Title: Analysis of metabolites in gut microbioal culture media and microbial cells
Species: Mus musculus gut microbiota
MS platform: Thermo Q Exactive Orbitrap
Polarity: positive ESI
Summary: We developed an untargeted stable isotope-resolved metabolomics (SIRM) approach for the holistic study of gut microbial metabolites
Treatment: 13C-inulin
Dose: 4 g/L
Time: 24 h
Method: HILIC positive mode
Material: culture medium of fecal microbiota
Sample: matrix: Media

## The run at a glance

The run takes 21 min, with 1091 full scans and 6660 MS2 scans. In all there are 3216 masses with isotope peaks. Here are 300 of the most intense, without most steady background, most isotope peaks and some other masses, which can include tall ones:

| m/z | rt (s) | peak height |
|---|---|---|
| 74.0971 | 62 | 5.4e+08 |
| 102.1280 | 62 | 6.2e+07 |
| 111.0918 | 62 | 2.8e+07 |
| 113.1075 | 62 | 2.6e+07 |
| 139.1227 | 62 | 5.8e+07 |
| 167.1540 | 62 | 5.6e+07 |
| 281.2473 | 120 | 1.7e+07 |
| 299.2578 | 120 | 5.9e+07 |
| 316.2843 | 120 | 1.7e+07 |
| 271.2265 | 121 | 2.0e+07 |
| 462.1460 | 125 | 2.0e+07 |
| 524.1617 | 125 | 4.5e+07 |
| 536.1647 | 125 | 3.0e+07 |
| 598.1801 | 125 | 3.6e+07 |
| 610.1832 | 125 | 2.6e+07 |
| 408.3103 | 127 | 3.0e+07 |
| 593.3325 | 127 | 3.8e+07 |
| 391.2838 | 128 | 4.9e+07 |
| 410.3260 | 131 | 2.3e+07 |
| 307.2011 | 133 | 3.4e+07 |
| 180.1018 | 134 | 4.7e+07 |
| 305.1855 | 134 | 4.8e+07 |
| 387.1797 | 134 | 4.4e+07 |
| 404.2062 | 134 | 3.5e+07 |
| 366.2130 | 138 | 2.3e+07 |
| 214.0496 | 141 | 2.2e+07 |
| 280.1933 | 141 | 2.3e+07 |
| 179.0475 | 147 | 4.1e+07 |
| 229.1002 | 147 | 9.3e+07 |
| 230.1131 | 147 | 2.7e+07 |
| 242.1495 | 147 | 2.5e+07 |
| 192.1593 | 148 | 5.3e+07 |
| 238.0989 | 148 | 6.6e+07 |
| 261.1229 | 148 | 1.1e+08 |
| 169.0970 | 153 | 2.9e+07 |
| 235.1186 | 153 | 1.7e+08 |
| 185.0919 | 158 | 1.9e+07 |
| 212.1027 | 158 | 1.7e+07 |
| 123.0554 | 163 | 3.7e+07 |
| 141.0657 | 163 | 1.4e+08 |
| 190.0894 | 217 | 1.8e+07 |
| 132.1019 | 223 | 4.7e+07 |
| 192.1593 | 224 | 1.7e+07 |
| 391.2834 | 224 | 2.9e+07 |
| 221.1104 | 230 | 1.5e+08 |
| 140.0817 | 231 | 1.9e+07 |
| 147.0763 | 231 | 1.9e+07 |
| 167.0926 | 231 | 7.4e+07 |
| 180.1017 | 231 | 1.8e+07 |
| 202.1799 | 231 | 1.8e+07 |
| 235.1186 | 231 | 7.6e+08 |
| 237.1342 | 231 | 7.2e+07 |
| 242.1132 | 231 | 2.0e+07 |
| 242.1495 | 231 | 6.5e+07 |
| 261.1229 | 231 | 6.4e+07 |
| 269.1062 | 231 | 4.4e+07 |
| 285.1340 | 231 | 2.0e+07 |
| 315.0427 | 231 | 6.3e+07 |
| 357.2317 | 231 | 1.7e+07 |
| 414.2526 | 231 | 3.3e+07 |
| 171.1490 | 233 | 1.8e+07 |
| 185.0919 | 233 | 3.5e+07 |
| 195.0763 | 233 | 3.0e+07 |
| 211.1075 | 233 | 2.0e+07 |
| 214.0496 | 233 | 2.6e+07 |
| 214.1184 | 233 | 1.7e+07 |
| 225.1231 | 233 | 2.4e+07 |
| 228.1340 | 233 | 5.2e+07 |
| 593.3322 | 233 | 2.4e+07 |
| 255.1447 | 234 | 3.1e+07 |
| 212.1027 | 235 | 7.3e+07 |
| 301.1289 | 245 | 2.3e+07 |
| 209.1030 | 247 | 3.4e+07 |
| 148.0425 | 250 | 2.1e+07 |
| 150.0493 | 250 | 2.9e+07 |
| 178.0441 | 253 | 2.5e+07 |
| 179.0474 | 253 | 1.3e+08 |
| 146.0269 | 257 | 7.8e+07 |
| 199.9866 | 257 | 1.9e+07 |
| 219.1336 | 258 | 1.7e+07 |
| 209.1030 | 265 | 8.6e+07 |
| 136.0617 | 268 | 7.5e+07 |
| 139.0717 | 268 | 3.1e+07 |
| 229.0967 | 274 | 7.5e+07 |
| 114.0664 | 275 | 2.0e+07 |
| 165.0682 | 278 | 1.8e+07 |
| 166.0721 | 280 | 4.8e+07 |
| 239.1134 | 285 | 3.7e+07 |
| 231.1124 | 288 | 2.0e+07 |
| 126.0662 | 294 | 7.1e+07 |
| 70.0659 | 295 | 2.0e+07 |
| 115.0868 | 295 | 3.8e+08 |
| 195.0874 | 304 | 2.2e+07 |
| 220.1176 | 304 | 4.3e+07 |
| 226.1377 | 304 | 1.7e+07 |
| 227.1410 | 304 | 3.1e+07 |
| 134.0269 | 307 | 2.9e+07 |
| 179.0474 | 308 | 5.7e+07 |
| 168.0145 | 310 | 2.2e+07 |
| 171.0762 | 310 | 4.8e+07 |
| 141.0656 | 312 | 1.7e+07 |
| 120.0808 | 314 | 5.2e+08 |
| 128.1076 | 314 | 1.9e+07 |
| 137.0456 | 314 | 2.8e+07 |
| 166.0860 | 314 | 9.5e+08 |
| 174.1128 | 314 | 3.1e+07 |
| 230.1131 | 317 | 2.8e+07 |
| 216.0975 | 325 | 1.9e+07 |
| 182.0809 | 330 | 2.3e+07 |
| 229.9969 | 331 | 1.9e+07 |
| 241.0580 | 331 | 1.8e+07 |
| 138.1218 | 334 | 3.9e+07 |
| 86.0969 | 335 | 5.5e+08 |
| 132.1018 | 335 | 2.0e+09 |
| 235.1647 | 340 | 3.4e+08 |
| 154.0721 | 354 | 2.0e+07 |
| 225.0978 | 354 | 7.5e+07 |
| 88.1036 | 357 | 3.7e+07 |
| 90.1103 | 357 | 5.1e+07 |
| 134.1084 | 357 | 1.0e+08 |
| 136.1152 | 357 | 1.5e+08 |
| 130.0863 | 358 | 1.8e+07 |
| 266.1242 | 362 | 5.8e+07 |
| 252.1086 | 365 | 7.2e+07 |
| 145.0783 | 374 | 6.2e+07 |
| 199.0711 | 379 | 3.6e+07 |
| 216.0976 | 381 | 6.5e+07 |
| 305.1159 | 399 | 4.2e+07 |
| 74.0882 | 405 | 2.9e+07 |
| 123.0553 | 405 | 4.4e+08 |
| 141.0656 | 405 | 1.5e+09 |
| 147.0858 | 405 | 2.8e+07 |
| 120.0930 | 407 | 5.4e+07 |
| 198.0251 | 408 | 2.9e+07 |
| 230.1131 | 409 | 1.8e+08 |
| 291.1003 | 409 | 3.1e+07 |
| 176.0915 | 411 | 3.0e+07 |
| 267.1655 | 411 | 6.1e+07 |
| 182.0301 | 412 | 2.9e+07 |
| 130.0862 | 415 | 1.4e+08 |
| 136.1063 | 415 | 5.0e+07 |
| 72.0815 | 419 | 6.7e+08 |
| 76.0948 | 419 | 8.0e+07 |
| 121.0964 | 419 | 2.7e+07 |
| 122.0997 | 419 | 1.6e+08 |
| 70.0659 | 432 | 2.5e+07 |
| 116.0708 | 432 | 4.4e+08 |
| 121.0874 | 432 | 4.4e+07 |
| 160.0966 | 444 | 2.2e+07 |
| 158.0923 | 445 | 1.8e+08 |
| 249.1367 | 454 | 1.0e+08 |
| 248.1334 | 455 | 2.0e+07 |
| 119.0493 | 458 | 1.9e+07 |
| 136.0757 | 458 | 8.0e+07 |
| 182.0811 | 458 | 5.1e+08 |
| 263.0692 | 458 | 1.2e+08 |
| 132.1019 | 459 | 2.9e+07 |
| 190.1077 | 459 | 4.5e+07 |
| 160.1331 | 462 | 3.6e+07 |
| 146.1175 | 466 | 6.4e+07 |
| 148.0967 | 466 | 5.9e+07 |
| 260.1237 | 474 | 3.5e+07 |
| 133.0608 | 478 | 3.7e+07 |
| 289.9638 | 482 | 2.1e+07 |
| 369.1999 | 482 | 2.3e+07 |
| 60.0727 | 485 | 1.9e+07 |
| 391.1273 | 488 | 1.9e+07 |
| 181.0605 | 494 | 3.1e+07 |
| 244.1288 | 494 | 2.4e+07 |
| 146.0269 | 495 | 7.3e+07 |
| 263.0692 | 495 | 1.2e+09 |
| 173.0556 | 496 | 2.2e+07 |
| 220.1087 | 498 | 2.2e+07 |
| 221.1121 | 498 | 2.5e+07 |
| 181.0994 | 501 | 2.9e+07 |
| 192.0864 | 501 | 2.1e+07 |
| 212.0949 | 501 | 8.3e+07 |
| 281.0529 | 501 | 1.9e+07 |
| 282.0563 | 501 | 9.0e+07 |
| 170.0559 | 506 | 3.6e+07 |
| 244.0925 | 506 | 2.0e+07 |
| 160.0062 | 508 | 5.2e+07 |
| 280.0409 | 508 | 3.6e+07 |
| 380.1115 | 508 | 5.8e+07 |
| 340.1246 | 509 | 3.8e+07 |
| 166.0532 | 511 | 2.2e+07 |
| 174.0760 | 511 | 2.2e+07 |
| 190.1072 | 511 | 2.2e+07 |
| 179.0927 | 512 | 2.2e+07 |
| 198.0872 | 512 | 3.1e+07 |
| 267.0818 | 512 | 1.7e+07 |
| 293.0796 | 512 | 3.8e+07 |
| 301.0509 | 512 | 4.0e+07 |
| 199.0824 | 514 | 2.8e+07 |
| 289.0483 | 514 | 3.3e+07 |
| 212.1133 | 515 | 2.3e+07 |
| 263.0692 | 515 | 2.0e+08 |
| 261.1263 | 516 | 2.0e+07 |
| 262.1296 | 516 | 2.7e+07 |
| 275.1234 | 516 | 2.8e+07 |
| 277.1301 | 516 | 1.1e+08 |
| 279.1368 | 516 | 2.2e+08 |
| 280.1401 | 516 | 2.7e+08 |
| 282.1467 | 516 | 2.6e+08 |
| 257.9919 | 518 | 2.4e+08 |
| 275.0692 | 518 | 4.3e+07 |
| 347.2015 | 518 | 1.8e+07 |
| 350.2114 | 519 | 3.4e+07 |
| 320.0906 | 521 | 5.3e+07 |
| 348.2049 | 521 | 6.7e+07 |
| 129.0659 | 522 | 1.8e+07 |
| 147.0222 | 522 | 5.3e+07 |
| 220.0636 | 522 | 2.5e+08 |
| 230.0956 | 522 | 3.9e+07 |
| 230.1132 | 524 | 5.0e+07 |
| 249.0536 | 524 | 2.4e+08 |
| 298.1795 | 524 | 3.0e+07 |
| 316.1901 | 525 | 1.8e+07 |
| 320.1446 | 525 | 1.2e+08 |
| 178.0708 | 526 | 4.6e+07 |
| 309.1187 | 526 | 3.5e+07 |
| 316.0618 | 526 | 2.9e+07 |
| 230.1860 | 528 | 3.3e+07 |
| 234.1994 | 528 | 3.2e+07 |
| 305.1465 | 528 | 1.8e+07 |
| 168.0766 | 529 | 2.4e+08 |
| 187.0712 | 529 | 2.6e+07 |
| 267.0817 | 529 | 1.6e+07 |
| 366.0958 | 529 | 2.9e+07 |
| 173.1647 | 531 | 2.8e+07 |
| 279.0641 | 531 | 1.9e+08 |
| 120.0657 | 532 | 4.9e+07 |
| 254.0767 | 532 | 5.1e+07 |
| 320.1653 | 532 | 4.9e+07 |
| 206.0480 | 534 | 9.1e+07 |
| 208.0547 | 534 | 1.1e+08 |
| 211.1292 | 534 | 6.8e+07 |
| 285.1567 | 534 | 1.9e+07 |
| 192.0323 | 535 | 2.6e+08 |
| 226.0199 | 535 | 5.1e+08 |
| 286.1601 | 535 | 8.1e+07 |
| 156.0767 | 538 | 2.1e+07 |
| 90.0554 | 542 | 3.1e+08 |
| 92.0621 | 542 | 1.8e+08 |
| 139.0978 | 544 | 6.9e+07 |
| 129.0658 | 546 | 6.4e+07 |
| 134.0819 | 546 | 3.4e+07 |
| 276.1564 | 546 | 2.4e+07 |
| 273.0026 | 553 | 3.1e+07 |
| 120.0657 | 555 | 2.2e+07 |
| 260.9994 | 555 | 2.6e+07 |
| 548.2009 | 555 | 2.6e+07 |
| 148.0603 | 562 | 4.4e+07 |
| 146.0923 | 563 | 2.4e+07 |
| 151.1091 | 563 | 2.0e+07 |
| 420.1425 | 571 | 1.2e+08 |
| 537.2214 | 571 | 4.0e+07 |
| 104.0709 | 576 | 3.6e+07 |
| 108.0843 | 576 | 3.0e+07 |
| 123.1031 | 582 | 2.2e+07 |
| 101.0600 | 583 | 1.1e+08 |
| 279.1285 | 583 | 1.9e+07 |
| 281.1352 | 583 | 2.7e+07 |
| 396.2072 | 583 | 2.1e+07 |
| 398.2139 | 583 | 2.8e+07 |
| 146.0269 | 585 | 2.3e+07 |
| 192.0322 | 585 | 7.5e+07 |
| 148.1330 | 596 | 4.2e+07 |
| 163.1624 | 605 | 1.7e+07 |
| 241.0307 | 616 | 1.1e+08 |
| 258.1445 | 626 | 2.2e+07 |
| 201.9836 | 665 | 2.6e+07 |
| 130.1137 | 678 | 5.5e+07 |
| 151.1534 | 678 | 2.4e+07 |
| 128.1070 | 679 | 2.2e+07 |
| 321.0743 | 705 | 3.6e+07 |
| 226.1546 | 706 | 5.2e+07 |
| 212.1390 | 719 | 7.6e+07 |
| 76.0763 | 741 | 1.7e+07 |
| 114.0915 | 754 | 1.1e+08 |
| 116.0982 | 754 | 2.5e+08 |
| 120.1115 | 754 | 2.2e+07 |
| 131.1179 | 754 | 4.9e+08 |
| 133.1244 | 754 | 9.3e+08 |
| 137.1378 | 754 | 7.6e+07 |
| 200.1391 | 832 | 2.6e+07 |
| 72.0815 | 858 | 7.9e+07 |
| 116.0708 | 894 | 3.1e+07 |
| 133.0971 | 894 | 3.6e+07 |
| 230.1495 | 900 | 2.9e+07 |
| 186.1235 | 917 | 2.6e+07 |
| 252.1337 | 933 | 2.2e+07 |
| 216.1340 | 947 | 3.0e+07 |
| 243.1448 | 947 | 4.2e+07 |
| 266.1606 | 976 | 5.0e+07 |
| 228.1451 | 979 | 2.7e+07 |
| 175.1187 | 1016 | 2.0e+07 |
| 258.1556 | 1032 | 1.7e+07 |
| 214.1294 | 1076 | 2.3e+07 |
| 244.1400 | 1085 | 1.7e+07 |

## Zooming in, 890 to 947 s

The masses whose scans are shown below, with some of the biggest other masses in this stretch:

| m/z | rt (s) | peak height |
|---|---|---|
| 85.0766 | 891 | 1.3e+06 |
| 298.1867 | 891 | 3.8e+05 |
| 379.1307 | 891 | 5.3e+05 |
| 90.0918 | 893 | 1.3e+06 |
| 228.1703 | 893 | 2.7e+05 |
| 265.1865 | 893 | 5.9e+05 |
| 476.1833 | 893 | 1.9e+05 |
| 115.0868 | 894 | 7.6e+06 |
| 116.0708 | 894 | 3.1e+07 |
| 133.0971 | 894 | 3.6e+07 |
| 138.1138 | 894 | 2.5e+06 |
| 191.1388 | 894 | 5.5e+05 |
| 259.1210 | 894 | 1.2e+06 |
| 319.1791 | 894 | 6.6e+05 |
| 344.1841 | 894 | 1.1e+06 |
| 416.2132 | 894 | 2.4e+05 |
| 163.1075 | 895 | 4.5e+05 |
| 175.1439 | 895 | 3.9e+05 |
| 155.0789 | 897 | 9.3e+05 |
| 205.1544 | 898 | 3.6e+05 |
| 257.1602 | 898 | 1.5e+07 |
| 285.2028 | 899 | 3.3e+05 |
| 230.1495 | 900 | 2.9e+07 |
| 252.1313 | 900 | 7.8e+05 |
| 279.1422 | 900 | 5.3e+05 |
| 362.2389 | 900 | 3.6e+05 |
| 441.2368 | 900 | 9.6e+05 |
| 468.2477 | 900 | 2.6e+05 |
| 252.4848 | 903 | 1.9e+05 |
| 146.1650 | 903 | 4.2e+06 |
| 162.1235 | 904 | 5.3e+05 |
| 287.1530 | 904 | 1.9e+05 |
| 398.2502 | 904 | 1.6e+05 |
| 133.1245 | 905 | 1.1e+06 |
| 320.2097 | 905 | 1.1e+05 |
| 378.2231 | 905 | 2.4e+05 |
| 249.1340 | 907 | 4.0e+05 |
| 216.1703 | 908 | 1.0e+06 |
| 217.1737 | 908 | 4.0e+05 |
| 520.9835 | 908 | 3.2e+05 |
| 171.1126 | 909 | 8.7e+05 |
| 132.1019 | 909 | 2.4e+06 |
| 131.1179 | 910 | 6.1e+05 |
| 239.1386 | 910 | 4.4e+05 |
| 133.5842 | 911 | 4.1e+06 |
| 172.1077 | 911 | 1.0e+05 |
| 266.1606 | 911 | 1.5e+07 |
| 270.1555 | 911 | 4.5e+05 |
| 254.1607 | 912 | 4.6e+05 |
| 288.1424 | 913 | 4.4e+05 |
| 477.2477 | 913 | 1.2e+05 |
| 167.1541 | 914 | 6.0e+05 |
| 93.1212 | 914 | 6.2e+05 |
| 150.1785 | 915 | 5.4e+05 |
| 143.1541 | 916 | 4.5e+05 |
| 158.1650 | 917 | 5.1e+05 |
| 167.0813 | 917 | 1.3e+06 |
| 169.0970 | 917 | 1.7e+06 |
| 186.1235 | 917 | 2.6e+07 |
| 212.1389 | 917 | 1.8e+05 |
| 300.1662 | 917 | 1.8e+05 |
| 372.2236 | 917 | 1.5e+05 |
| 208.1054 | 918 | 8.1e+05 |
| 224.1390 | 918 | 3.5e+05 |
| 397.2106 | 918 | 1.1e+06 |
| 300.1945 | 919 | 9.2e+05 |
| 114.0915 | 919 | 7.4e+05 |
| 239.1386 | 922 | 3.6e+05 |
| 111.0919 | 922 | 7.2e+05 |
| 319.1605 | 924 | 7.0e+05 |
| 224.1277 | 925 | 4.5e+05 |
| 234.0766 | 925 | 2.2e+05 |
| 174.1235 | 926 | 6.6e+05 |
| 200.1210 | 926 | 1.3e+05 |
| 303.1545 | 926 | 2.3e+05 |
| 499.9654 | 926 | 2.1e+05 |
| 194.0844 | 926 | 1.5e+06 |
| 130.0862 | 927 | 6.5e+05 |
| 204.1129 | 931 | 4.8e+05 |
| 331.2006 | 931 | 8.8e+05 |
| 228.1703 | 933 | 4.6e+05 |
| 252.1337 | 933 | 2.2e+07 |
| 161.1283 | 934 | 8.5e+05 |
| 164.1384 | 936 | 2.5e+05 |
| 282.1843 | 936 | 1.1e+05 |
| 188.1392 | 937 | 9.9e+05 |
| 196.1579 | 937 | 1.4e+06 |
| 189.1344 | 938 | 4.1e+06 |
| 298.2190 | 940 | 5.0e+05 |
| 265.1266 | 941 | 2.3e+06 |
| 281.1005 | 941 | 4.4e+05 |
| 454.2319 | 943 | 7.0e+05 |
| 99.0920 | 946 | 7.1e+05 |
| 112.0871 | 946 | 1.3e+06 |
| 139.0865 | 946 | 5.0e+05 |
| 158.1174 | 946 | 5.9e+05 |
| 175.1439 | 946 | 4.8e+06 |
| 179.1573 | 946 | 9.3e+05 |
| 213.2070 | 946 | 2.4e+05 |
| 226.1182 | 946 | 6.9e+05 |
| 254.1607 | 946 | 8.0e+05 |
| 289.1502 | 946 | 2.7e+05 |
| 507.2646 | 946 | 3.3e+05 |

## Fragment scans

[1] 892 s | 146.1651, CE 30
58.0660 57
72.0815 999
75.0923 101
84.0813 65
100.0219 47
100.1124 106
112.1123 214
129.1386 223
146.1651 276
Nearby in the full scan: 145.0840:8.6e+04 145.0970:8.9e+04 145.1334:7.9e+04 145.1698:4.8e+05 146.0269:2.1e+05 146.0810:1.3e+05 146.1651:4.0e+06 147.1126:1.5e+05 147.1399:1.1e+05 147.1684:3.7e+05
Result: Level 2: spermidine | C7H19N3 | [M+H]+ | NCCCCNCCCN. Belongs to Organonitrogen compounds.
Fragment ions:
  146.1651 C7H20N3+ (precursor)
  129.1386 C7H17N2+ loss of NH3
  75.0923 C3H11N2+ loss of C4H9N
  72.0815 C4H10N+ loss of C3H10N2
  58.0660 C3H8N+ loss of C4H12N2

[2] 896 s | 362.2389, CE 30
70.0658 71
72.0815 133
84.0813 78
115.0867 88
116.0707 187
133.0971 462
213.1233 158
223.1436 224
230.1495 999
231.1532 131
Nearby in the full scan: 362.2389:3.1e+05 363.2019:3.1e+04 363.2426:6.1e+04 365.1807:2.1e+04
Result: Candidate ion formulas, none certain: C15H32N5O5+ 0.22. Small ions: 133.0971 C5H13N2O2+, 116.0707 C5H10NO2+, 115.0867 C5H11N2O+, 84.0813 C5H10N+, 72.0815 C4H10N+, 70.0658 C4H8N+.

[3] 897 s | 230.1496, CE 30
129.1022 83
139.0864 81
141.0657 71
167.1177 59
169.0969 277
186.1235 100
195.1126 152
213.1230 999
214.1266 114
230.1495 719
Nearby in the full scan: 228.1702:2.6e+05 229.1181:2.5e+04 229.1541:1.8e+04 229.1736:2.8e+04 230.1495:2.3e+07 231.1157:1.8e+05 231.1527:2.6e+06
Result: The ion is C10H20N3O3+.
Fragment ions:
  230.1495 C10H20N3O3+ (precursor)
  213.1230 C10H17N2O3+ loss of NH3
  195.1126 C10H15N2O2+ loss of H2O + NH3
  186.1235 C8H16N3O2+ loss of C2H4O
  169.0969 C8H13N2O2+ loss of C2H7NO
  167.1177 C9H15N2O+ loss of CH5NO2
  141.0657 C6H9N2O2+ loss of C4H11NO
  139.0864 C7H11N2O+ loss of C3H9NO2
  129.1022 C6H13N2O+

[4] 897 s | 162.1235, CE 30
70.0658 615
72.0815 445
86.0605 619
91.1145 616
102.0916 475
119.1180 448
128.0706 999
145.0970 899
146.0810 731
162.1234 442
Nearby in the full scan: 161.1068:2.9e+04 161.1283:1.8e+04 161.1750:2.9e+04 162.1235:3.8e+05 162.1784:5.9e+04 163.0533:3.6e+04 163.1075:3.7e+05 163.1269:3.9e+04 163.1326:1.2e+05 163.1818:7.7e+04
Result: The ion is C6H16N3O2+.
Fragment ions:
  162.1234 C6H16N3O2+ (precursor)
  145.0970 C6H13N2O2+ loss of NH3
  119.1180 C5H15N2O+ loss of HNCO
  102.0916 C5H12NO+ loss of CH4N2O
  86.0605 C4H8NO+ loss of C2H8N2O
  72.0815 C4H10N+ loss of C2H6N2O2
  70.0658 C4H8N+ loss of C2H8N2O2

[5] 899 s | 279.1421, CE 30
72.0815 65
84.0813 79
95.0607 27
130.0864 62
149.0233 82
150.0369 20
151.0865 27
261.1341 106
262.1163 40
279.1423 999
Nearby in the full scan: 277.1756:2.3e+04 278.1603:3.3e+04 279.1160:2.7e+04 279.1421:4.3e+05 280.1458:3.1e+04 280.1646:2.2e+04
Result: The ion is C11H20N4NaO3+. Likely class: Carboxylic acids and derivatives. This ion alone may not settle the call.
Fragment ions:
  279.1423 C11H20N4NaO3+ (precursor)
  262.1163 C11H17N3NaO3+ loss of NH3
  151.0865 C8H11N2O+
  149.0233 C8H5O3+
  130.0864 C6H12NO2+
  95.0607 C5H7N2+
  84.0813 C5H10N+
  72.0815 C4H10N+

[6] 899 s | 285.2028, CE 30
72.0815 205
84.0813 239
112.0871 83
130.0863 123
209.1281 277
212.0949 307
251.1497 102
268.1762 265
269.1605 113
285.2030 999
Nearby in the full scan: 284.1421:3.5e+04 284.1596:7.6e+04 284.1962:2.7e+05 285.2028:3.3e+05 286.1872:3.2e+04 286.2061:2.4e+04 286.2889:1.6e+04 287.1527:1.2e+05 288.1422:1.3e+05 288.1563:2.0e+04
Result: Tentative composition C12H25N6O2+. This spectrum alone may not be enough to confirm it.
Possible structures for C12H24N6O2 [M+H]+ (probability):
  N=C(N)NCCCCNC(=O)C1CCCN1C(=O)CN (in silico): 0.14
  other: 0.86
Fragment ions:
  285.2030 C12H25N6O2+ (precursor)
  268.1762 C12H22N5O2+ loss of NH3
  130.0863 C6H12NO2+
  112.0871 C5H10N3+
  84.0813 C5H10N+
  72.0815 C4H10N+

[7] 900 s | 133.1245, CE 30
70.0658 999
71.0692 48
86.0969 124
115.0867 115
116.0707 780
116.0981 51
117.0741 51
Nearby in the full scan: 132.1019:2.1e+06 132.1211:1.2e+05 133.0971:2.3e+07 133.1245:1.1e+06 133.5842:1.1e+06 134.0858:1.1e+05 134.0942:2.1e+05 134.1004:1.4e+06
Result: The ion is C6H15N2O+. What was isolated is the M+2 isotope of that ion. The spectrum may be mixed.

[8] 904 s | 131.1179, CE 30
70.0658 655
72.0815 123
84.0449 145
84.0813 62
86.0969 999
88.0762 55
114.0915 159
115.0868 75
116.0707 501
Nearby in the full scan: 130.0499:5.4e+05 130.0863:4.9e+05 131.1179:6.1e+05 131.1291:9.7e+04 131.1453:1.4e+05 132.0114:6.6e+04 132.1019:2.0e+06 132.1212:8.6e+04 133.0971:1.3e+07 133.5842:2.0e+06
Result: The ion is C6H15N2O+. Likely class: Carboxylic acids and derivatives.
Fragment ions:
  115.0868 C5H11N2O+ loss of CH4
  114.0915 C6H12NO+ loss of NH3
  88.0762 C4H10NO+ loss of C2H5N
  86.0969 C5H12N+ loss of CH3NO
  84.0813 C5H10N+ loss of CH5NO
  72.0815 C4H10N+ loss of C2H5NO
  70.0658 C4H8N+ loss of C2H7NO

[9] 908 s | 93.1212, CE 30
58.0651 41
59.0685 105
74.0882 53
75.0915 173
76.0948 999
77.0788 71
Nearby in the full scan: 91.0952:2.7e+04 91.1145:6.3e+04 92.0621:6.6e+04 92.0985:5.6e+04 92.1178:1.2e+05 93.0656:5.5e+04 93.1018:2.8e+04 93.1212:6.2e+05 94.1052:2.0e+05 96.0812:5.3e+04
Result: Losses from the precursor: NH3 to 76.0948.

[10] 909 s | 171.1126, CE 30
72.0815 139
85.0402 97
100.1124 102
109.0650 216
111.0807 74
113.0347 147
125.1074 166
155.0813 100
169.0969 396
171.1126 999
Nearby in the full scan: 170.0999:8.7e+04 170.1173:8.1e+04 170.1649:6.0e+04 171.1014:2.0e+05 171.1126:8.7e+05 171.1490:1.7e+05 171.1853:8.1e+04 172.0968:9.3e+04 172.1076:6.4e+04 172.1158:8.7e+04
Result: The ion is C8H15N2O2+.
Fragment ions:
  171.1126 C8H15N2O2+ (precursor)
  155.0813 C7H11N2O2+ loss of CH4
  125.1074 C7H13N2+ loss of CH2O2
  113.0347 C4H5N2O2+ loss of C4H10
  111.0807 C7H11O+ loss of CH4N2O
  109.0650 C7H9O+ loss of CH6N2O
  100.1124 C6H14N+ loss of C2HNO2
  85.0402 C3H5N2O+ loss of C5H10O
  72.0815 C4H10N+ loss of C4H5NO2

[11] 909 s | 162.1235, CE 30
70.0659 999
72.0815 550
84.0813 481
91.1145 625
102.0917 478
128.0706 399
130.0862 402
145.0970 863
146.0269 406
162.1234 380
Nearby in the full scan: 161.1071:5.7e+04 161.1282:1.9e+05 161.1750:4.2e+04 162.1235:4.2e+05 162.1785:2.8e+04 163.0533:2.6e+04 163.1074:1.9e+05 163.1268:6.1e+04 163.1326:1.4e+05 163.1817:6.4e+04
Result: The ion is C6H16N3O2+.
Fragment ions:
  162.1234 C6H16N3O2+ (precursor)
  145.0970 C6H13N2O2+ loss of NH3
  102.0917 C5H12NO+ loss of CH4N2O
  84.0813 C5H10N+ loss of CH6N2O2
  72.0815 C4H10N+ loss of C2H6N2O2
  70.0659 C4H8N+ loss of C2H8N2O2

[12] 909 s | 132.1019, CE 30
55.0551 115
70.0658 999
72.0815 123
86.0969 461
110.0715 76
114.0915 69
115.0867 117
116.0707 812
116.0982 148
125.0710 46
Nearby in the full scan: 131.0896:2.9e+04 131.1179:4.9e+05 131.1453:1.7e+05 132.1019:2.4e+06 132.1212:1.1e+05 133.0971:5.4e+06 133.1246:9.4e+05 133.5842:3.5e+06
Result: C6H14NO2+; most likely C6H13NO2 as [M+H]+. No structure assigned. Likely class: Carboxylic acids and derivatives.
Possible structures for C6H13NO2 [M+H]+ (probability):
  Leucine, CC(C)CC(N)C(=O)O: 0.37
  Isoleucine, CCC(C)C(N)C(=O)O: 0.08
  other: 0.55
Fragment ions:
  116.0707 C5H10NO2+ loss of CH4
  114.0915 C6H12NO+ loss of H2O
  86.0969 C5H12N+ loss of CH2O2
  72.0815 C4H10N+ loss of C2H4O2
  70.0658 C4H8N+ loss of C2H6O2
  55.0551 C4H7+ loss of C2H7NO2

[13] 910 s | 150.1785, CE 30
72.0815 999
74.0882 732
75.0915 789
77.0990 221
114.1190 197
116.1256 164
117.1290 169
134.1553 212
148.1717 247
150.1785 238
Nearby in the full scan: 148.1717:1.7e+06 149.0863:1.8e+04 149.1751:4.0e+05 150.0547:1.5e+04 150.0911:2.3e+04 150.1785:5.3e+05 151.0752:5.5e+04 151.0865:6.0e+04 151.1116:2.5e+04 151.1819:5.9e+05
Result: No annotation.

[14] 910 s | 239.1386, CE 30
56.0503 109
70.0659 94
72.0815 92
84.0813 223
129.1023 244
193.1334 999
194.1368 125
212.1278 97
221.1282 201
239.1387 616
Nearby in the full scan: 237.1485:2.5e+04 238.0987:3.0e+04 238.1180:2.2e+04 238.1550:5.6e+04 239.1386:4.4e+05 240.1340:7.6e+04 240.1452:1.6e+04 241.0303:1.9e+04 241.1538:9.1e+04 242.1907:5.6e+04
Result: The ion is C12H19N2O3+.
Fragment ions:
  239.1387 C12H19N2O3+ (precursor)
  221.1282 C12H17N2O2+ loss of H2O
  212.1278 C11H18NO3+ loss of HCN
  193.1334 C11H17N2O+ loss of CH2O2
  129.1023 C6H13N2O+
  84.0813 C5H10N+
  72.0815 C4H10N+
  70.0659 C4H8N+
  56.0503 C3H6N+

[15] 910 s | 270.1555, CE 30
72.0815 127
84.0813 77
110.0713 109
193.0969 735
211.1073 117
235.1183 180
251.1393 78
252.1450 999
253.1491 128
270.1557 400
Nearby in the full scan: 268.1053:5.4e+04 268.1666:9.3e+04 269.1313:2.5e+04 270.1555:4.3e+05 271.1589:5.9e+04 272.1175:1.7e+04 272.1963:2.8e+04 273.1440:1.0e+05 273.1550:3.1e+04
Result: Tentative composition C11H20N5O3+.
Possible structures for C11H19N5O3 [M+H]+ (probability):
  N=C(N)NCCCC1NC(=O)C2(O)CCCN2C1=O (in silico): 0.12
  other: 0.88
Fragment ions:
  270.1557 C11H20N5O3+ (precursor)
  252.1450 C11H18N5O2+ loss of H2O
  235.1183 C11H15N4O2+ loss of H2O + NH3
  211.1073 C10H15N2O3+ loss of CH5N3
  193.0969 C10H13N2O2+ loss of CH7N3O
  110.0713 C5H8N3+
  84.0813 C5H10N+
  72.0815 C4H10N+

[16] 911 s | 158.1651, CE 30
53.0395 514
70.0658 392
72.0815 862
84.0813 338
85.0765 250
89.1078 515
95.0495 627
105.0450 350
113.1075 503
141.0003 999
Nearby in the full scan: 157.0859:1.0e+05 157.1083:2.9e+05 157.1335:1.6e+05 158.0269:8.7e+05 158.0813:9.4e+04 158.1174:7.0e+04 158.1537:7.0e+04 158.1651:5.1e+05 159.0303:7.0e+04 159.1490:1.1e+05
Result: The ion is C8H20N3+. The spectrum may be mixed.
Fragment ions:
  113.1075 C6H13N2+ loss of C2H7N
  89.1078 C4H13N2+ loss of C4H7N
  85.0765 C4H9N2+ loss of C4H11N
  84.0813 C5H10N+ loss of C3H10N2
  72.0815 C4H10N+ loss of C4H10N2
  70.0658 C4H8N+ loss of C4H12N2
  53.0395 C4H5+

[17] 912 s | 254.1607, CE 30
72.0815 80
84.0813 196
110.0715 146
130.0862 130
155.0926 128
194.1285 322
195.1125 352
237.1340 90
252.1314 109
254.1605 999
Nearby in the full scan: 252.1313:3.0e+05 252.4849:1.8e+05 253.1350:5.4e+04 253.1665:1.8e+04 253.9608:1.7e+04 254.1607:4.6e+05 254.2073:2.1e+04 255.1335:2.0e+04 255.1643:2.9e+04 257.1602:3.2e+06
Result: C11H20N5O2+; most likely C11H19N5O2 as [M+H]+. No structure assigned. Likely class: Carboxylic acids and derivatives.
Possible structures for C11H19N5O2 [M+H]+ (probability):
  Verpacamide A, NC(N)=NCCCC1NC(=O)C2CCCN2C1=O: 0.13
  other: 0.87
Fragment ions:
  254.1605 C11H20N5O2+ (precursor)
  237.1340 C11H17N4O2+ loss of NH3
  195.1125 C10H15N2O2+ loss of CH5N3
  194.1285 C10H16N3O+ loss of CH4N2O
  155.0926 C6H11N4O+ loss of C5H9NO
  130.0862 C6H12NO2+
  110.0715 C5H8N3+
  84.0813 C5H10N+
  72.0815 C4H10N+

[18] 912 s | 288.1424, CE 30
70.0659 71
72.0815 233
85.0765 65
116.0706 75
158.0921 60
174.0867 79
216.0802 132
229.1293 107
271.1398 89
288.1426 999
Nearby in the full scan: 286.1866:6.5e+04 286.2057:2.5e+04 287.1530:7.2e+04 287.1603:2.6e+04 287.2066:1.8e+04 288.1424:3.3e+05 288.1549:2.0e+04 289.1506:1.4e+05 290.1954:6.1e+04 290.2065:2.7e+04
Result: C12H19N5NaO2+; most likely C12H19N5O2 as [M+Na]+. No structure assigned. Likely class: Carboxylic acids and derivatives. This ion alone may not settle the call.
Fragment ions:
  288.1426 C12H19N5NaO2+ (precursor)
  271.1398 C12H18N5NaO+•
  229.1293 C10H16N5Na+•
  158.0921 C6H12N3O2+
  116.0706 C5H10NO2+
  85.0765 C4H9N2+
  72.0815 C4H10N+
  70.0659 C4H8N+

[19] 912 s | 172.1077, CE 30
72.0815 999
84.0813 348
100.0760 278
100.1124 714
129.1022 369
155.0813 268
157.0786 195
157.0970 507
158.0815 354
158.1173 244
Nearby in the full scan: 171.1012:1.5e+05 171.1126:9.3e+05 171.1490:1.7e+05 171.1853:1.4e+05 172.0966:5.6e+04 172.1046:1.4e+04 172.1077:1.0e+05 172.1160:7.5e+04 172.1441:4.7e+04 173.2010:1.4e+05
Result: C7H14N3O2+; most likely C7H13N3O2 as [M+H]+. No structure assigned. The spectrum may be mixed.
Possible structures for C7H13N3O2 [M+H]+ (probability):
  N-(2-aminoacetyl)pyrrolidine-2-carboxamide, NCC(=O)NC(=O)C1CCCN1: 0.19
  other: 0.81
Fragment ions:
  155.0813 C7H11N2O2+ loss of NH3
  129.1022 C6H13N2O+ loss of HNCO
  100.1124 C6H14N+ loss of CN2O2
  100.0760 C5H10NO+ loss of C2H4N2O
  84.0813 C5H10N+ loss of C2H4N2O2
  72.0815 C4H10N+

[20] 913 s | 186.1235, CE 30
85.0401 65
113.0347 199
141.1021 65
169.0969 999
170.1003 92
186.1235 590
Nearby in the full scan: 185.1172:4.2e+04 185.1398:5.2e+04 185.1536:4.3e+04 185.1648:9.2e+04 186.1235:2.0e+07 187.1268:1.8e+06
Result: The ion is C8H16N3O2+.
Possible structures for C8H15N3O2 [M+H]+ (probability):
  NCCCCC1NC(=O)CNC1=O: 0.43
  other: 0.57
Fragment ions:
  186.1235 C8H16N3O2+ (precursor)
  169.0969 C8H13N2O2+ loss of NH3
  141.1021 C7H13N2O+ loss of CH3NO
  113.0347 C4H5N2O2+ loss of C4H11N
  85.0401 C3H5N2O+

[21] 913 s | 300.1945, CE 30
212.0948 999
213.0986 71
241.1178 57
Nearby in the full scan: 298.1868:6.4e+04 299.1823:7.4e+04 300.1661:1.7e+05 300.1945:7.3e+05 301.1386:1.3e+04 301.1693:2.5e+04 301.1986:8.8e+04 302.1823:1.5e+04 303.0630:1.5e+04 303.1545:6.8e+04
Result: No confident match or formula.

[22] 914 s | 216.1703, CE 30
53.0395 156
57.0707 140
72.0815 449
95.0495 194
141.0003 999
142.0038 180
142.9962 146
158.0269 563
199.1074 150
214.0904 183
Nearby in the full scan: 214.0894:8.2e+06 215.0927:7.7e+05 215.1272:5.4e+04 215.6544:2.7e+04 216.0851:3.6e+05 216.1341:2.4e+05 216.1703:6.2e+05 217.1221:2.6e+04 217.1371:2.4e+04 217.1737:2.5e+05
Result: Small ions: 72.0815 C4H10N+. The spectrum may be mixed.

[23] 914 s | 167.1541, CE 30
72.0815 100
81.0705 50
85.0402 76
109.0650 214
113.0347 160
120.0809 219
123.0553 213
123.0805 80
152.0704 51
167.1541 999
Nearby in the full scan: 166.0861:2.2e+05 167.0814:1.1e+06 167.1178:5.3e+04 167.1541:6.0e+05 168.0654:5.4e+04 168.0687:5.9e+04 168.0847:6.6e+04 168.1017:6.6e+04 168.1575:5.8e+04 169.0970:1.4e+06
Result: The ion is C10H19N2+. This ion alone may not settle the call. The spectrum may be mixed.

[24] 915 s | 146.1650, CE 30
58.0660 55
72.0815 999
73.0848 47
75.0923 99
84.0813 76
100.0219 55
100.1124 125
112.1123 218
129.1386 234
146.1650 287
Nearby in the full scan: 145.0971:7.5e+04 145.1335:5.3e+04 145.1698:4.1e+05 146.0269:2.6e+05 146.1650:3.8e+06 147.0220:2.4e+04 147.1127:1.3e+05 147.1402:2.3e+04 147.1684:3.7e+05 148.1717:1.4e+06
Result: C7H19N3, seen as [M+H]+. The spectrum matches spermidine, NCCCCNCCCN (MSI level 2).
Fragment ions:
  146.1650 C7H20N3+ (precursor)
  129.1386 C7H17N2+ loss of NH3
  75.0923 C3H11N2+ loss of C4H9N
  72.0815 C4H10N+ loss of C3H10N2
  58.0660 C3H8N+ loss of C4H12N2

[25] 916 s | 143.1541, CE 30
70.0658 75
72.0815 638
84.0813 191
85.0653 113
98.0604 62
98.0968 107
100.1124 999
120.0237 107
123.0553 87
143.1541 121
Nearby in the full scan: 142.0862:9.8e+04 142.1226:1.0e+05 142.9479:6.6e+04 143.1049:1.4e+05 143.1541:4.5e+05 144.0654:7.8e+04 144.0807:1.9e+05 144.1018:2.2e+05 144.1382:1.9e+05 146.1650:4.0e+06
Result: The ion is C8H19N2+.
Fragment ions:
  143.1541 C8H19N2+ (precursor)
  100.1124 C6H14N+ loss of C2H5N
  98.0968 C6H12N+ loss of C2H7N
  84.0813 C5H10N+ loss of C3H9N
  72.0815 C4H10N+ loss of C4H9N
  70.0658 C4H8N+ loss of C4H11N

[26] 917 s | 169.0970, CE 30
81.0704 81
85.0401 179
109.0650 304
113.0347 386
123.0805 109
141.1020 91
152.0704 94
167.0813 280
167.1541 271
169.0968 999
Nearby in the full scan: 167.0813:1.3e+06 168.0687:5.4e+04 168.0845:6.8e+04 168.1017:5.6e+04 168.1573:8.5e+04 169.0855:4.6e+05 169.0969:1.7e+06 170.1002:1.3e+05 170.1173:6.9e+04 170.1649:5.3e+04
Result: The ion is C8H13N2O2+. May be an in-source fragment.
Fragment ions:
  169.0968 C8H13N2O2+ (precursor)
  152.0704 C8H10NO2+ loss of NH3
  141.1020 C7H13N2O+ loss of CO
  113.0347 C4H5N2O2+ loss of C4H8
  109.0650 C7H9O+ loss of CH4N2O
  85.0401 C3H5N2O+ loss of C5H8O
  81.0704 C6H9+ loss of C2H4N2O2

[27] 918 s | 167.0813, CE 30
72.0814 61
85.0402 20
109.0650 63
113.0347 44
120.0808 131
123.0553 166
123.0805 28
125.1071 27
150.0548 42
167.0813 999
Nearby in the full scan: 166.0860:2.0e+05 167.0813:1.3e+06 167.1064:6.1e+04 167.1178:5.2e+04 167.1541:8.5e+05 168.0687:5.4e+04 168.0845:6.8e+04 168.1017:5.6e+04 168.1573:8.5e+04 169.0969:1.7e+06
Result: The ion is C8H11N2O2+.
Fragment ions:
  167.0813 C8H11N2O2+ (precursor)
  150.0548 C8H8NO2+ loss of NH3
  123.0553 C6H7N2O+ loss of C2H4O
  113.0347 C4H5N2O2+ loss of C4H6
  109.0650 C7H9O+ loss of CH2N2O
  85.0402 C3H5N2O+ loss of C5H6O

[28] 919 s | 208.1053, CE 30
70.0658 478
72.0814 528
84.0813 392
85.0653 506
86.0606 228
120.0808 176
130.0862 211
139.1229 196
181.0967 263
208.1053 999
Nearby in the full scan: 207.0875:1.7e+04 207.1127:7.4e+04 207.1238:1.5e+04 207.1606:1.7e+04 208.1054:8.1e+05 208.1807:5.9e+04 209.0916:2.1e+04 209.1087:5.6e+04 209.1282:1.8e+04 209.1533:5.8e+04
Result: The ion is C8H15N3NaO2+. This ion alone may not settle the call.
Fragment ions:
  208.1053 C8H15N3NaO2+ (precursor)
  139.1229 C8H15N2+ loss of NNaO2
  130.0862 C6H12NO2+ loss of C2H3N2Na
  120.0808 C8H10N+
  86.0606 C4H8NO+
  85.0653 C5H9O+
  84.0813 C5H10N+
  72.0814 C4H10N+
  70.0658 C4H8N+

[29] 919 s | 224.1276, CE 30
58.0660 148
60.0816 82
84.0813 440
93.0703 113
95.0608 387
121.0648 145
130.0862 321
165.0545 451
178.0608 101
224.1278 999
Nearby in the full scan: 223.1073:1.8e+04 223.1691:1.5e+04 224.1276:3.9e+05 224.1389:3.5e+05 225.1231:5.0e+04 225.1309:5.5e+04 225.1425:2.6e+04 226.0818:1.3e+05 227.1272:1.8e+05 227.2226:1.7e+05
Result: The ion is C12H18NO3+.
Fragment ions:
  224.1278 C12H18NO3+ (precursor)
  165.0545 C9H9O3+ loss of C3H9N
  130.0862 C6H12NO2+ loss of C6H6O
  121.0648 C8H9O+
  93.0703 C7H9+
  84.0813 C5H10N+
  60.0816 C3H10N+
  58.0660 C3H8N+

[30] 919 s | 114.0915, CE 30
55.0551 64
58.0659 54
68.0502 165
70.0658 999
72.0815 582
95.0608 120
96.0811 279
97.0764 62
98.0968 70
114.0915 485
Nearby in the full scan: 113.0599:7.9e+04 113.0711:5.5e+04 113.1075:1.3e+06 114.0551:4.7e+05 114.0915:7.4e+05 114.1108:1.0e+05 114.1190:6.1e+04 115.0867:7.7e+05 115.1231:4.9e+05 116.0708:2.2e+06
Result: The ion is C6H12NO+.
Fragment ions:
  114.0915 C6H12NO+ (precursor)
  96.0811 C6H10N+ loss of H2O
  72.0815 C4H10N+ loss of C2H2O
  70.0658 C4H8N+ loss of C2H4O
  68.0502 C4H6N+ loss of C2H6O
  58.0659 C3H8N+ loss of C3H4O
  55.0551 C4H7+ loss of C2H5NO

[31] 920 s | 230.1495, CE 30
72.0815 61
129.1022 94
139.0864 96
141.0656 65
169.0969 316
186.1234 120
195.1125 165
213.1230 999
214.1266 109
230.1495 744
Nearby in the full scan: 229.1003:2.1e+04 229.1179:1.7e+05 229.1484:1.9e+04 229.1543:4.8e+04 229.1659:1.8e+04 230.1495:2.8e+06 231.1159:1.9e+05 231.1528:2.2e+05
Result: C10H20N3O3+; most likely C10H19N3O3 as [M+H]+. No structure assigned.
Possible structures for C10H19N3O3 [M+H]+ (probability):
  CC(O)C1NC(=O)C(CCCCN)NC1=O (in silico): 0.15
  other: 0.85
Fragment ions:
  230.1495 C10H20N3O3+ (precursor)
  213.1230 C10H17N2O3+ loss of NH3
  195.1125 C10H15N2O2+ loss of H2O + NH3
  186.1234 C8H16N3O2+ loss of C2H4O
  169.0969 C8H13N2O2+ loss of C2H7NO
  141.0656 C6H9N2O2+ loss of C4H11NO
  139.0864 C7H11N2O+ loss of C3H9NO2
  129.1022 C6H13N2O+
  72.0815 C4H10N+

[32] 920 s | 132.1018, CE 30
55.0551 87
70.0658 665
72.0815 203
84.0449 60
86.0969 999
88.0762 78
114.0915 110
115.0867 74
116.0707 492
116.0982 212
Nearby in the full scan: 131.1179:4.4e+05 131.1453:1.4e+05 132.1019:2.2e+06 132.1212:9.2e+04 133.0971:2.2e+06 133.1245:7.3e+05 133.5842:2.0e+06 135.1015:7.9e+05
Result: C6H14NO2+; most likely C6H13NO2 as [M+H]+. No structure assigned. Likely class: Carboxylic acids and derivatives.
Possible structures for C6H13NO2 [M+H]+ (probability):
  Leucine, CC(C)CC(N)C(=O)O: 0.37
  Isoleucine, CCC(C)C(N)C(=O)O: 0.08
  other: 0.55
Fragment ions:
  116.0707 C5H10NO2+ loss of CH4
  114.0915 C6H12NO+ loss of H2O
  88.0762 C4H10NO+ loss of C2H4O
  86.0969 C5H12N+ loss of CH2O2
  84.0449 C4H6NO+
  72.0815 C4H10N+ loss of C2H4O2
  70.0658 C4H8N+ loss of C2H6O2
  55.0551 C4H7+ loss of C2H7NO2

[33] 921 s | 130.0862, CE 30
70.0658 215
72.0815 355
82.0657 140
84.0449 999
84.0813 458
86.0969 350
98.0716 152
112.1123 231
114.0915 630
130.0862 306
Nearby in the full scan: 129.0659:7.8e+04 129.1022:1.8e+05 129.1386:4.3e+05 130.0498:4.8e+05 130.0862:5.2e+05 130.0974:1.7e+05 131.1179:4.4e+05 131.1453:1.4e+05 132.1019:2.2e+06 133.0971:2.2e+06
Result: C6H12NO2+; most likely C6H11NO2 as [M+H]+. No structure assigned. The spectrum may be mixed.
Fragment ions:
  130.0862 C6H12NO2+ (precursor)
  86.0969 C5H12N+ loss of CO2
  84.0813 C5H10N+ loss of CH2O2
  84.0449 C4H6NO+ loss of C2H6O
  82.0657 C5H8N+ loss of CH4O2
  72.0815 C4H10N+ loss of C2H2O2
  70.0658 C4H8N+ loss of C2H4O2

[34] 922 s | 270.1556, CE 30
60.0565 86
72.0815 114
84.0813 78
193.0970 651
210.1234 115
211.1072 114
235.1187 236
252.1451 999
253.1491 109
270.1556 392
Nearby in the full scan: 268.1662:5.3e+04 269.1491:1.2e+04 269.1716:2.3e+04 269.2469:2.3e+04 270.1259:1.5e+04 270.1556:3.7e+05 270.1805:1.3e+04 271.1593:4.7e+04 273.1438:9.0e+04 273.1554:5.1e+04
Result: Tentative composition C11H20N5O3+.
Possible structures for C11H19N5O3 [M+H]+ (probability):
  N=C(N)NCCCC1NC(=O)C2(O)CCCN2C1=O (in silico): 0.12
  other: 0.88
Fragment ions:
  270.1556 C11H20N5O3+ (precursor)
  252.1451 C11H18N5O2+ loss of H2O
  235.1187 C11H15N4O2+ loss of H2O + NH3
  211.1072 C10H15N2O3+ loss of CH5N3
  210.1234 C10H16N3O2+ loss of CH4N2O
  193.0970 C10H13N2O2+ loss of CH7N3O
  84.0813 C5H10N+
  72.0815 C4H10N+

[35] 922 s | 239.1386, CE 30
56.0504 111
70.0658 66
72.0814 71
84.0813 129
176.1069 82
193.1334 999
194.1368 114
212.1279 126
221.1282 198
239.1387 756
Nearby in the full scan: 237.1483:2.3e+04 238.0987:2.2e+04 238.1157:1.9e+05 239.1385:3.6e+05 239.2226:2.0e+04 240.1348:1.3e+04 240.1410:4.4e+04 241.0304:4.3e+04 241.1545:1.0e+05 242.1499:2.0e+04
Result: The ion is C12H19N2O3+.
Fragment ions:
  239.1387 C12H19N2O3+ (precursor)
  221.1282 C12H17N2O2+ loss of H2O
  212.1279 C11H18NO3+ loss of HCN
  193.1334 C11H17N2O+ loss of CH2O2
  176.1069 C11H14NO+ loss of CH5NO2
  84.0813 C5H10N+
  72.0814 C4H10N+
  70.0658 C4H8N+
  56.0504 C3H6N+

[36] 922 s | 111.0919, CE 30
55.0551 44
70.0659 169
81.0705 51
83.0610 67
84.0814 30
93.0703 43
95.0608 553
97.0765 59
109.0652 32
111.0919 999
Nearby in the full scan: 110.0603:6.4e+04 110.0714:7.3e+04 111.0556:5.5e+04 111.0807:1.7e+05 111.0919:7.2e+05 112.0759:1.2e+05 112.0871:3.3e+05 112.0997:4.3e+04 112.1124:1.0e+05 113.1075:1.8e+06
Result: The ion is C6H11N2+.
Fragment ions:
  111.0919 C6H11N2+ (precursor)
  97.0765 C5H9N2+ loss of CH2
  95.0608 C5H7N2+ loss of CH4
  84.0814 C5H10N+ loss of HCN
  83.0610 C4H7N2+ loss of C2H4
  70.0659 C4H8N+ loss of C2H3N
  55.0551 C4H7+ loss of C2H4N2

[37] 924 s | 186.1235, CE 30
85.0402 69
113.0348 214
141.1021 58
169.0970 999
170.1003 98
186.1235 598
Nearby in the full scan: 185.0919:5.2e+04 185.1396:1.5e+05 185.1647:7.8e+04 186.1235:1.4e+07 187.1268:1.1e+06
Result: The ion is C8H16N3O2+.
Possible structures for C8H15N3O2 [M+H]+ (probability):
  NCCCCC1NC(=O)CNC1=O: 0.43
  other: 0.57
Fragment ions:
  186.1235 C8H16N3O2+ (precursor)
  169.0970 C8H13N2O2+ loss of NH3
  141.1021 C7H13N2O+ loss of CH3NO
  113.0348 C4H5N2O2+ loss of C4H11N
  85.0402 C3H5N2O+

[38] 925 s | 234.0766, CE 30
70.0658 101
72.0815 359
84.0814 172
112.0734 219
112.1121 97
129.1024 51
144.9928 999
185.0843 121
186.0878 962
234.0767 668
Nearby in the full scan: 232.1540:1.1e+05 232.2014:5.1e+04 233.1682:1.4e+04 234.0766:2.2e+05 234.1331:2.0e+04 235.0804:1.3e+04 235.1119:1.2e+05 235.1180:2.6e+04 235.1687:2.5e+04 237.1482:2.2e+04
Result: Tentative composition C7H17NNaO4S+. This ion alone may not settle the call.
Fragment ions:
  234.0767 C7H17NNaO4S+ (precursor)
  144.9928 C3H6NaO3S+ loss of C4H11NO
  112.1121 C7H14N+
  112.0734 C4H11NNaO+
  84.0814 C5H10N+
  72.0815 C4H10N+
  70.0658 C4H8N+

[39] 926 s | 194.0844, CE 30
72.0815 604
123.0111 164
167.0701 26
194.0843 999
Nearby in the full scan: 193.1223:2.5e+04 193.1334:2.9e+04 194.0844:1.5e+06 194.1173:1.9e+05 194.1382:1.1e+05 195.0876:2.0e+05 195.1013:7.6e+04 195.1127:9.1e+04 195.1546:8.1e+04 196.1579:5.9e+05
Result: Tentative composition C7H16NO3S+.
Fragment ions:
  194.0843 C7H16NO3S+ (precursor)
  123.0111 C3H7O3S+ loss of C4H9N
  72.0815 C4H10N+

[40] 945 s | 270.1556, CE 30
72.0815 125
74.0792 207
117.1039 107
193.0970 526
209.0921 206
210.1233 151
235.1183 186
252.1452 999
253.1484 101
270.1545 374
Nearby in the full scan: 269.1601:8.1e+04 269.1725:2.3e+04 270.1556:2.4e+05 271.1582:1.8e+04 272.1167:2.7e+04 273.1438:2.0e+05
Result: Tentative composition C11H20N5O3+.
Possible structures for C11H19N5O3 [M+H]+ (probability):
  N=C(N)NCCCC1NC(=O)C2(O)CCCN2C1=O (in silico): 0.12
  other: 0.88
Fragment ions:
  270.1545 C11H20N5O3+ (precursor)
  252.1452 C11H18N5O2+ loss of H2O
  235.1183 C11H15N4O2+ loss of H2O + NH3
  210.1233 C10H16N3O2+ loss of CH4N2O
  209.0921 C10H13N2O3+ loss of CH7N3
  193.0970 C10H13N2O2+ loss of CH7N3O
  72.0815 C4H10N+

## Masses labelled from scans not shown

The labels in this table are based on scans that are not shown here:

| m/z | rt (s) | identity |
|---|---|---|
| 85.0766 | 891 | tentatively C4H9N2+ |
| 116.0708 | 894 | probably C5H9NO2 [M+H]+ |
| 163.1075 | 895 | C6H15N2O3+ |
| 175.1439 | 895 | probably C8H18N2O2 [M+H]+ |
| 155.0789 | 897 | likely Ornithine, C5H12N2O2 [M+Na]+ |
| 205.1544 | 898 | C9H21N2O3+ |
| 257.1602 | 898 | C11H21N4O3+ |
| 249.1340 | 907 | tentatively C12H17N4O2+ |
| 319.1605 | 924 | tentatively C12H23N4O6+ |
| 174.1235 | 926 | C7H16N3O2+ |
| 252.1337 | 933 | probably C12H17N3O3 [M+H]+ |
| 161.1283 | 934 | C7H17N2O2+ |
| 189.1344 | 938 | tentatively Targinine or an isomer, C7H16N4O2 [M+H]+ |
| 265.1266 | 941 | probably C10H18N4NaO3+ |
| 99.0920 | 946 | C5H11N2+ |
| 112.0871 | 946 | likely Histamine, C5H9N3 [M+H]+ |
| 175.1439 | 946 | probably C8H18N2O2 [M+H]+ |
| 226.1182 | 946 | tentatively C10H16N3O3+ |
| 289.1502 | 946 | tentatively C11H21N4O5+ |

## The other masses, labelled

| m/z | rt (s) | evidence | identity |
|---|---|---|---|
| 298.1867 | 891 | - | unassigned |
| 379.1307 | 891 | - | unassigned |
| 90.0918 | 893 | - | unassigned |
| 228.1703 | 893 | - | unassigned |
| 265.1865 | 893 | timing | probably [2M+H]+ of the molecule that gives 155.0789 (likely Ornithine) |
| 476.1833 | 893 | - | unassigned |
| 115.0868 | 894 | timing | probably [M+H-H2O]+ of the molecule that gives 155.0789 (likely Ornithine) |
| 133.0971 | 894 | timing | probably [M+H]+ of the molecule that gives 155.0789 (likely Ornithine) |
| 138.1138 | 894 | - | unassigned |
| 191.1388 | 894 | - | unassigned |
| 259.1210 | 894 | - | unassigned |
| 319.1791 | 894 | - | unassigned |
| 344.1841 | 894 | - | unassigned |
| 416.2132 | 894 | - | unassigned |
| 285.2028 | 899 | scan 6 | tentatively C12H25N6O2+ |
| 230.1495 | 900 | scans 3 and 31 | probably C10H19N3O3 [M+H]+ |
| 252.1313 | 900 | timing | probably [M+Na]+ of the molecule that gives 230.1495 (C10H19N3O3) |
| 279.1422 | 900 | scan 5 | probably C11H20N4NaO3+ |
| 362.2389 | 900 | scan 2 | unassigned |
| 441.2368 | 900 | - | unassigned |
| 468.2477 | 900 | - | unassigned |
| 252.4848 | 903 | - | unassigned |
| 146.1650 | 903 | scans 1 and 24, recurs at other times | putatively spermidine, C7H19N3 [M+H]+ (perhaps background, or a peak's tail) |
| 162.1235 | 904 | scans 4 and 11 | C6H16N3O2+ |
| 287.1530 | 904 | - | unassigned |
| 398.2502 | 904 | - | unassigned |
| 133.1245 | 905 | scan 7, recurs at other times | perhaps an isotope peak of C6H15N2O+ (perhaps background, or a peak's tail) |
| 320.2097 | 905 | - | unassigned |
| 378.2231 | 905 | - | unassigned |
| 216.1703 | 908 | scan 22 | unassigned |
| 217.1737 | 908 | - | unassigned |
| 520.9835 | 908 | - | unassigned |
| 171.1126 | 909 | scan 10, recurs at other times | C8H15N2O2+ (perhaps background, or a peak's tail) |
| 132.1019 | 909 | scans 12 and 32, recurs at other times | probably C6H13NO2 [M+H]+ (perhaps background, or a peak's tail) |
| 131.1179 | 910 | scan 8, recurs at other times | C6H15N2O+ (perhaps background, or a peak's tail) |
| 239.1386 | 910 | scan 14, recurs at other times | C12H19N2O3+ (perhaps background, or a peak's tail) |
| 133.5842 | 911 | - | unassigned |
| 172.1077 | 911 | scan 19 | probably C7H13N3O2 [M+H]+ (the spectrum may be mixed) |
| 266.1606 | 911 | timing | probably [M+H]+ of the molecule that gives 288.1424 (C12H19N5O2) |
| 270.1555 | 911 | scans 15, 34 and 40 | tentatively C11H20N5O3+ |
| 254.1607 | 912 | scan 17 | probably C11H19N5O2 [M+H]+ |
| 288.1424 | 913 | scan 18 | probably C12H19N5O2 [M+Na]+ |
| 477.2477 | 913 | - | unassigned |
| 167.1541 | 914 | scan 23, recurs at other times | probably C10H19N2+ (the spectrum may be mixed) (perhaps background, or a peak's tail) |
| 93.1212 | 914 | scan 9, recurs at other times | unassigned (perhaps background, or a peak's tail) |
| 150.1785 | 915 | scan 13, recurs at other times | unassigned (perhaps background, or a peak's tail) |
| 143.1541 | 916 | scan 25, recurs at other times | C8H19N2+ (perhaps background, or a peak's tail) |
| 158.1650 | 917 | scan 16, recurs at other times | C8H20N3+ (the spectrum may be mixed) (perhaps background, or a peak's tail) |
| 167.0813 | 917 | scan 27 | C8H11N2O2+ |
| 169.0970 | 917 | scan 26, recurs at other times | C8H13N2O2+ (perhaps background, or a peak's tail) |
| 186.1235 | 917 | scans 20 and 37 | C8H16N3O2+ |
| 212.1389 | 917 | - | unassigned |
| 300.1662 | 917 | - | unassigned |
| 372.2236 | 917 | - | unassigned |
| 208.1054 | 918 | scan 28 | probably C8H15N3NaO2+ |
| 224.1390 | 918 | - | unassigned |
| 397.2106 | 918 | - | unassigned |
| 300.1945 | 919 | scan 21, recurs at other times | unassigned (perhaps background, or a peak's tail) |
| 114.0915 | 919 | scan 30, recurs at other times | C6H12NO+ (perhaps background, or a peak's tail) |
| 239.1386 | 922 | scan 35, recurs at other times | C12H19N2O3+ (perhaps background, or a peak's tail) |
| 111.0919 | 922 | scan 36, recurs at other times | C6H11N2+ (perhaps background, or a peak's tail) |
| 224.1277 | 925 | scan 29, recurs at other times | C12H18NO3+ (perhaps background, or a peak's tail) |
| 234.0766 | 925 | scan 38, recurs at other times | tentatively C7H17NNaO4S+ (perhaps background, or a peak's tail) |
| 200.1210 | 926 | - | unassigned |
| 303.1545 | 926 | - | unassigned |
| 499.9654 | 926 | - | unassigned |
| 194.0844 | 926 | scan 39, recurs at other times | tentatively C7H16NO3S+ (perhaps background, or a peak's tail) |
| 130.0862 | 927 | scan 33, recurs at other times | probably C6H11NO2 [M+H]+ (the spectrum may be mixed) (perhaps background, or a peak's tail) |
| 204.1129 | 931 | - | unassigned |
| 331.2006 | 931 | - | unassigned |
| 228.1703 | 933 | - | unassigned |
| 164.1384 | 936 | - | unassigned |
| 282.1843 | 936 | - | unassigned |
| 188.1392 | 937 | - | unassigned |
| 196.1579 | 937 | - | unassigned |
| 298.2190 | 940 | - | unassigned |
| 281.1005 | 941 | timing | probably [M+K]+ of the molecule that gives 265.1266 (C10H18N4O3) |
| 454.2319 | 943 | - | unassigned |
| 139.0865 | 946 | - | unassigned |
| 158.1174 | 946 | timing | probably [M+H-NH3]+ of the molecule that gives 175.1439 (C8H18N2O2) |
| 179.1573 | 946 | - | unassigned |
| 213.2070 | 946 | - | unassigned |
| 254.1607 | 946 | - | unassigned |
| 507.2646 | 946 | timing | probably [2M+Na]+ of the molecule that gives 265.1266 (C10H18N4O3) |

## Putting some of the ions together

- At 897 s, 4 masses probably come from one molecule, likely Ornithine (C5H12N2O2): 155.0789 [M+Na]+, 133.0971 [M+H]+, 115.0868 [M+H-H2O]+ and 265.1865 [2M+H]+.
- At 900 s, 2 masses probably come from one molecule, C10H19N3O3: 230.1495 [M+H]+ and 252.1313 [M+Na]+.
- At 913 s, 2 masses probably come from one molecule, C12H19N5O2: 288.1424 [M+Na]+ and 266.1606 [M+H]+.
- At 941 s, 3 masses probably come from one molecule, C10H18N4O3: 265.1266 [M+Na]+, 281.1005 [M+K]+ and 507.2646 [2M+Na]+.
- At 946 s, 2 masses probably come from one molecule, C8H18N2O2: 175.1439 [M+H]+ and 158.1174 [M+H-NH3]+.